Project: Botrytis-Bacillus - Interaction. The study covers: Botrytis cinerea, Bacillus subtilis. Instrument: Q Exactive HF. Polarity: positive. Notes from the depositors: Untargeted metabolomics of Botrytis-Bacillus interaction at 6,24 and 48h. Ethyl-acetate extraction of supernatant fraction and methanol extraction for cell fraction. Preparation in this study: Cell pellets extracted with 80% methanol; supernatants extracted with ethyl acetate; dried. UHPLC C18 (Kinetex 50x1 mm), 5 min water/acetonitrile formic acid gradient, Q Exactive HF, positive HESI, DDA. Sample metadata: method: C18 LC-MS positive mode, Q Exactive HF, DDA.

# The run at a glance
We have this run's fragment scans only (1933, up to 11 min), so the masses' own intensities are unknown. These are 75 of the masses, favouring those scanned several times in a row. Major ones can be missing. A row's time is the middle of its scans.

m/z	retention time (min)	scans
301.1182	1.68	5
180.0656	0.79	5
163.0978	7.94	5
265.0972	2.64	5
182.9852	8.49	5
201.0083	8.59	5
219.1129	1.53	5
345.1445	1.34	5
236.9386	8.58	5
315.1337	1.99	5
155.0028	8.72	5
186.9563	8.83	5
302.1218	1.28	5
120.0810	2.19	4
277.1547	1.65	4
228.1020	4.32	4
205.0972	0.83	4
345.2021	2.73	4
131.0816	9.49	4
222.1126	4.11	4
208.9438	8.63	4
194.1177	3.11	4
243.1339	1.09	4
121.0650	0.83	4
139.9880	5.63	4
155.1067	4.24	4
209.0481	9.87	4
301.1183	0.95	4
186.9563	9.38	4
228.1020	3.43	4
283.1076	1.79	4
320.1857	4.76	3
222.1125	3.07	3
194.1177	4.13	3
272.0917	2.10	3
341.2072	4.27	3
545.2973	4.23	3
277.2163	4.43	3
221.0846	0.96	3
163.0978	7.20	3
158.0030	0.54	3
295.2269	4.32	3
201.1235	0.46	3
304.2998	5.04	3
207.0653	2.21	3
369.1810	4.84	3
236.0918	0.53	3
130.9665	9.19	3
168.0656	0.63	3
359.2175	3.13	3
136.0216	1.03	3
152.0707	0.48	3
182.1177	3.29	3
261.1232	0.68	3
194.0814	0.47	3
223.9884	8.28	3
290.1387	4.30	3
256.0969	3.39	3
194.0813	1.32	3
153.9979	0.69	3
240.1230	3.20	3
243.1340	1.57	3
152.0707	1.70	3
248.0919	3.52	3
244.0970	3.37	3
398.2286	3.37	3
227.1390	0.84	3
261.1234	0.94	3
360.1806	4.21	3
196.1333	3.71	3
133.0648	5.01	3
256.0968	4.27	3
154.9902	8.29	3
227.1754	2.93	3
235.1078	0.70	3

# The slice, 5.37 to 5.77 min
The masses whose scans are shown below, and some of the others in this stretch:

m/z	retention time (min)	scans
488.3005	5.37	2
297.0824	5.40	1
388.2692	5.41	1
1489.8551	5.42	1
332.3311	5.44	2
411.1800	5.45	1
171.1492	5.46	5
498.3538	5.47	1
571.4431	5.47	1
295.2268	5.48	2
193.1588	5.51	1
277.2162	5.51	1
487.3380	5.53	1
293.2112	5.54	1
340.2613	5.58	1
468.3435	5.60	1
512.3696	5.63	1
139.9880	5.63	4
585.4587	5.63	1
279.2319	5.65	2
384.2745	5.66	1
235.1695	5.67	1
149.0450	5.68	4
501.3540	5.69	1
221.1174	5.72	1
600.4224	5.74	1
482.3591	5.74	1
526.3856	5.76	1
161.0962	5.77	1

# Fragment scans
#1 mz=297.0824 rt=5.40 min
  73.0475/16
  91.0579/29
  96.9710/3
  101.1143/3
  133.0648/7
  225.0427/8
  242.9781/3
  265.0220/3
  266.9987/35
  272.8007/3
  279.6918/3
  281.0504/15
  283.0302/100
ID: Probably not a sample metabolite as such: iron adduct ion, FeC10H25O4S+. (p = 0.68)

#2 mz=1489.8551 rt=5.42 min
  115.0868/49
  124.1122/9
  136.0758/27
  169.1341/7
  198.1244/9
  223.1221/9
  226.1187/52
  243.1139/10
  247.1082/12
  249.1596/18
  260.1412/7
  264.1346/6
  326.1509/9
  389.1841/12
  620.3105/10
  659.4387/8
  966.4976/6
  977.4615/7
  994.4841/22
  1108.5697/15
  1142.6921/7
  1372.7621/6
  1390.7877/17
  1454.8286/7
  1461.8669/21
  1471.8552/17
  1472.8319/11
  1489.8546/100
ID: [M+H]+ of C75H116N12O19; a weak lead is SNA-60-367-23, CCC(C)C1NC(=O)C(Cc2ccc(O)cc2)NC(=O)C(CCC(N)=O)NC(=O)C2CCCN2C(=O)C(C(C)C)NC(=O)C(CCC(=O)O)NC(=O)C(C(C)O)NC(=O)C(NC(=O)C(CCCN)NC(=O)C(CCC(=O)O)NC(=O)CCCCCCCCCCCCCC(C)C)Cc2ccc(cc2)OC1=O or something close to it. (p = 0.52).
Structure candidates for C75H116N12O19 [M+H]+, most likely first:
- 0.23 SNA-60-367-23, CCC(C)C1NC(=O)C(Cc2ccc(O)cc2)NC(=O)C(CCC(N)=O)NC(=O)C2CCCN2C(=O)C(C(C)C)NC(=O)C(CCC(=O)O)NC(=O)C(C(C)O)NC(=O)C(NC(=O)C(CCCN)NC(=O)C(CCC(=O)O)NC(=O)CCCCCCCCCCCCCC(C)C)Cc2ccc(cc2)OC1=O
- 0.15 SNA-60-367-21, CCC(C)CCCCCCCCCCCCC(=O)NC(CCC(=O)O)C(=O)NC(CCCN)C(=O)NC1Cc2ccc(cc2)OC(=O)C(C(C)CC)NC(=O)C(Cc2ccc(O)cc2)NC(=O)C(CCC(N)=O)NC(=O)C2CCCN2C(=O)C(C(C)C)NC(=O)C(CCC(=O)O)NC(=O)C(C(C)O)NC1=O
- 0.62 other
Peak assignments:
- 115.0868 = C5H11N2O+
- 124.1122 = C8H14N+
- 136.0758 = C8H10NO+
- 169.1341 = C9H17N2O+
- 198.1244 = C9H16N3O2+
- 226.1187 = C10H16N3O3+
- 243.1139 = C14H15N2O2+
- 247.1082 = C13H15N2O3+
- 249.1596 = C14H21N2O2+
- 260.1412 = C16H20O3+•
- 264.1346 = C13H18N3O3+
- 326.1509 = C18H20N3O3+
- 389.1841 = C20H21N8O+
- 1372.7621 = C73H102N11O15+
- 1390.7877 = C70H108N11O18+
- 1461.8669 = C74H117N12O18+
- 1472.8319 = C75H114N11O19+
- 1489.8546 = C75H117N12O19+ precursor

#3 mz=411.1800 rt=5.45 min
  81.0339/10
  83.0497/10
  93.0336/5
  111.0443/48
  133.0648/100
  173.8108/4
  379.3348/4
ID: C24H27O6+; most likely C24H26O6 as [M+H]+. No structure assigned. (p = 0.76).
Structure candidates for C24H26O6 [M+H]+, most likely first:
- 0.49 CCc1ccc(C(=O)OC2COC3C(OC(=O)c4ccc(CC)cc4)COC23)cc1
- 0.51 other
Peak assignments:
- 81.0339 = C5H5O+
- 83.0497 = C5H7O+
- 93.0336 = C6H5O+
- 111.0443 = C6H7O2+
- 133.0648 = C9H9O+

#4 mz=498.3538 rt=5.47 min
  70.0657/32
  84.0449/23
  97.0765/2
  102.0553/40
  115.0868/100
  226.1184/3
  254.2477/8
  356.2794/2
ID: Ion formula probably C26H48N3O6+. (p = 0.82).
Peak assignments:
- 70.0657 = C4H8N+
- 84.0449 = C4H6NO+
- 102.0553 = C4H8NO2+
- 115.0868 = C5H11N2O+
- 254.2477 = C16H32NO+

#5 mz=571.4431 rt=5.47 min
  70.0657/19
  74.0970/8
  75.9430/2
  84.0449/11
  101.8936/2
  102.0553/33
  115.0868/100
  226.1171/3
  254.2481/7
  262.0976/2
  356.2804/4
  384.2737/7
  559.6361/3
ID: Candidate ion formulas, none certain: C30H59N4O6+ 0.23. Low-mass fragments fit 115.0868 C5H11N2O+, 102.0553 C4H8NO2+, 84.0449 C4H6NO+, 74.0970 C4H12N+, 70.0657 C4H8N+.

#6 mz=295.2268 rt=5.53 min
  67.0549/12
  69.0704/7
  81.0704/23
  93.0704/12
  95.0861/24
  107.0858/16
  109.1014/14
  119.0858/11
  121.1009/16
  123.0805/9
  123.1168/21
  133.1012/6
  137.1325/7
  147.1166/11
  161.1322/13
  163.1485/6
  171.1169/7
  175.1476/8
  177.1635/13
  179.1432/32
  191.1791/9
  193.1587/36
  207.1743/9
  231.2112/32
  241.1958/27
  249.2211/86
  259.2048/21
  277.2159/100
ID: C18H31O3+; most likely C18H30O3 as [M+H]+. No structure assigned. (p = 0.86).
Structure candidates for C18H30O3 [M+H]+, most likely first:
- 0.08 13-(3-oxocyclopenten-1-yl)tridecanoic acid, O=C(O)CCCCCCCCCCCCC1=CC(=O)CC1
- 0.04 CCCCCC1=C(CCCCCCCC(=O)O)CCC1=O (in silico)
- 0.04 8-((1R,5S)-2-oxo-5-pentylcyclopent-3-en-1-yl)octanoic acid, CCCCCC1C=CC(=O)C1CCCCCCCC(=O)O
- 0.84 other
Peak assignments:
- 67.0549 = C5H7+
- 69.0704 = C5H9+
- 81.0704 = C6H9+
- 93.0704 = C7H9+
- 95.0861 = C7H11+
- 107.0858 = C8H11+
- 109.1014 = C8H13+
- 119.0858 = C9H11+
- 121.1009 = C9H13+
- 123.0805 = C8H11O+
- 123.1168 = C9H15+
- 133.1012 = C10H13+
- 137.1325 = C10H17+
- 147.1166 = C11H15+
- 161.1322 = C12H17+
- 163.1485 = C12H19+
- 175.1476 = C13H19+
- 177.1635 = C13H21+
- 179.1432 = C12H19O+
- 191.1791 = C14H23+
- 193.1587 = C13H21O+
- 207.1743 = C14H23O+
- 231.2112 = C17H27+
- 241.1958 = C18H25+
- 249.2211 = C17H29O+
- 277.2159 = C18H29O2+

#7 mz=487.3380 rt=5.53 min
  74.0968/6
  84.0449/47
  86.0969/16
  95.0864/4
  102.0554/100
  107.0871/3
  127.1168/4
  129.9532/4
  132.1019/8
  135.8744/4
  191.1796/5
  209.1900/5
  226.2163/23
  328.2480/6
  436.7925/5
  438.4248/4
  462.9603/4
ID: C25H47N2O7+; most likely C25H46N2O7 as [M+H]+. No structure assigned. (p = 0.97). Class: Carboxylic acids and derivatives.
Structure candidates for C25H46N2O7 [M+H]+, most likely first:
- 0.13 Gageotetrin A, CCC(C)CCCCCCCC(O)CC(=O)NC(CCC(=O)O)C(=O)NC(CC(C)C)C(=O)O
- 0.06 CCCCCCCCCCCC(O)CC(=O)NC(CCC(=O)O)C(=O)NC(CC(C)C)C(=O)O (in silico)
- 0.03 CCCCCCCCCCCC(O)CC(=O)NC(CCC(=O)O)C(=O)NC(C(=O)O)C(C)CC (in silico)
- 0.78 other
Peak assignments:
- 74.0968 = C4H12N+
- 84.0449 = C4H6NO+
- 86.0969 = C5H12N+
- 102.0554 = C4H8NO2+
- 132.1019 = C6H14NO2+
- 191.1796 = C14H23+
- 209.1900 = C14H25O+
- 226.2163 = C14H28NO+

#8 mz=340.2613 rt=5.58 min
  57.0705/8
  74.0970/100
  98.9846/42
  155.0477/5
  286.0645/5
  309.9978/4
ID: Candidate ion formulas, none certain: C21H35NNaO+ 0.09. Low-mass fragments fit 74.0970 C4H12N+, 57.0705 C4H9+.

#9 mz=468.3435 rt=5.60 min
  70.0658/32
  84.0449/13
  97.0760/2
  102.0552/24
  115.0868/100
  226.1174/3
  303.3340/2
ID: Low-mass fragments fit 115.0868 C5H11N2O+, 102.0552 C4H8NO2+, 84.0449 C4H6NO+.

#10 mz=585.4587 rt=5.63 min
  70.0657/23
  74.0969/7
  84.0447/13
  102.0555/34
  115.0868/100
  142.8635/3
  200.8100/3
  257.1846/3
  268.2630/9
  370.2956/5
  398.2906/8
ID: Candidate ion formulas, none certain: C31H61N4O6+ 0.43. Low-mass fragments fit 115.0868 C5H11N2O+, 102.0555 C4H8NO2+, 84.0447 C4H6NO+, 74.0969 C4H12N+, 70.0657 C4H8N+.

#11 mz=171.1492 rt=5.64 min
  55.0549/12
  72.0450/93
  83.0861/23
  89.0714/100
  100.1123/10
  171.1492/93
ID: C9H19N2O+; most likely C9H18N2O as [M+H]+. No structure assigned. (p = 0.89).
Structure candidates for C9H18N2O [M+H]+, most likely first:
- 0.28 3-Cyclohexyl-1,1-dimethylurea, CN(C)C(=O)NC1CCCCC1
- 0.72 other
Peak assignments:
- 55.0549 = C4H7+
- 72.0450 = C3H6NO+
- 83.0861 = C6H11+
- 89.0714 = C3H9N2O+
- 100.1123 = C6H14N+
- 171.1492 = C9H19N2O+ precursor

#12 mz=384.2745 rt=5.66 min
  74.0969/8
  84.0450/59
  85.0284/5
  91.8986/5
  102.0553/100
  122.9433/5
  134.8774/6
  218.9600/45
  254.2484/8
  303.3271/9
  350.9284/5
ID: Probably FA 16:1 amide of glutamic acid, C21H37NO5, as [M+H]+. (p = 0.80).
Peak assignments:
- 74.0969 = C4H12N+
- 84.0450 = C4H6NO+
- 85.0284 = C4H5O2+
- 102.0553 = C4H8NO2+
- 254.2484 = C16H32NO+

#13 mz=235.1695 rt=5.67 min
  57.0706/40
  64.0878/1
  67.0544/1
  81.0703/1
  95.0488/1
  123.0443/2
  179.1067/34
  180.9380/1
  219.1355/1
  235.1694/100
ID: Likely 3,5-Ditert-butyl-4-hydroxybenzaldehyde, CC(C)(C)c1cc(C=O)cc(C(C)(C)C)c1O (C15H22O2, [M+H]+). (p = 0.88).
Structure candidates for C15H22O2 [M+H]+, most likely first:
- 0.88 3,5-Ditert-butyl-4-hydroxybenzaldehyde, CC(C)(C)c1cc(C=O)cc(C(C)(C)C)c1O
- 0.06 3,5-Di-tert-butylsalicylaldehyde, CC(C)(C)c1cc(C=O)c(O)c(C(C)(C)C)c1
- 0.06 other
Peak assignments:
- 57.0706 = C4H9+ (*C(C)(C)C)
- 123.0443 = C7H7O2+
- 179.1067 = C11H15O2+ (*c1cc(C=O)cc(C(C)(C)C)c1O)
- 235.1694 = C15H23O2+ precursor

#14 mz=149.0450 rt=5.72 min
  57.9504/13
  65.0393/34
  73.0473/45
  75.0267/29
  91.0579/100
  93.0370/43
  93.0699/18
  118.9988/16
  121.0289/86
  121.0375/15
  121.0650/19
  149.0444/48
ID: No confident match or formula.

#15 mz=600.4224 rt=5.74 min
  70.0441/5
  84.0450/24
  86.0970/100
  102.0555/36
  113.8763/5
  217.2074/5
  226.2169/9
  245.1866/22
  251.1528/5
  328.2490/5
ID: C31H58N3O8+; most likely C31H57N3O8 as [M+H]+. No structure assigned. (p = 0.98).
Peak assignments:
- 84.0450 = C4H6NO+
- 86.0970 = C5H12N+
- 102.0555 = C4H8NO2+
- 226.2169 = C14H28NO+
- 245.1866 = C12H25N2O3+
- 328.2490 = C18H34NO4+

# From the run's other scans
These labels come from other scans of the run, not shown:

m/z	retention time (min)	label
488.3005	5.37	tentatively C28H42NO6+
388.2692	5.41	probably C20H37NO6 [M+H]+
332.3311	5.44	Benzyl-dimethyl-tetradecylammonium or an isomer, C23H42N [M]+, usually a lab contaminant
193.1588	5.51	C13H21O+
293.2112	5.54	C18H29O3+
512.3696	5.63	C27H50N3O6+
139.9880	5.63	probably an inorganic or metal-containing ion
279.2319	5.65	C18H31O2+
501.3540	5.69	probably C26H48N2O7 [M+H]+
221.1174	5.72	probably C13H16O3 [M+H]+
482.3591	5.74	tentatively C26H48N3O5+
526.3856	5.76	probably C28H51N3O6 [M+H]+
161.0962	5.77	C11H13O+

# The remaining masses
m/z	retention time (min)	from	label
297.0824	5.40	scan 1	probably an iron adduct ion
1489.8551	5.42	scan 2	tentatively SNA-60-367-23 or an isomer, C75H116N12O19 [M+H]+
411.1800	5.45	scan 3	probably C24H26O6 [M+H]+
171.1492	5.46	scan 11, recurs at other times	probably C9H18N2O [M+H]+ (perhaps background, or a peak's tail)
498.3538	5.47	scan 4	tentatively C26H48N3O6+
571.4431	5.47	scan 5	unlabelled
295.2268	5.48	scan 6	probably C18H30O3 [M+H]+
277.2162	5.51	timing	probably [M+H-H2O]+ of the molecule that gives 295.2268 (C18H30O3)
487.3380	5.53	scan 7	probably C25H46N2O7 [M+H]+
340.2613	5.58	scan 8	unlabelled
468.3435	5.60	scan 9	unlabelled
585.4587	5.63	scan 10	unlabelled
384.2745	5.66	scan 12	likely FA 16:1 amide of glutamic acid, C21H37NO5 [M+H]+
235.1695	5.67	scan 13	likely 3,5-Ditert-butyl-4-hydroxybenzaldehyde, C15H22O2 [M+H]+, usually a lab contaminant
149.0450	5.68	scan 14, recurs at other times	unlabelled (perhaps background, or a peak's tail)
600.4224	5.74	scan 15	probably C31H57N3O8 [M+H]+

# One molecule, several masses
- At 5.48 min, 2 masses probably come from one molecule, C18H30O3: 295.2268 [M+H]+ and 277.2162 [M+H-H2O]+.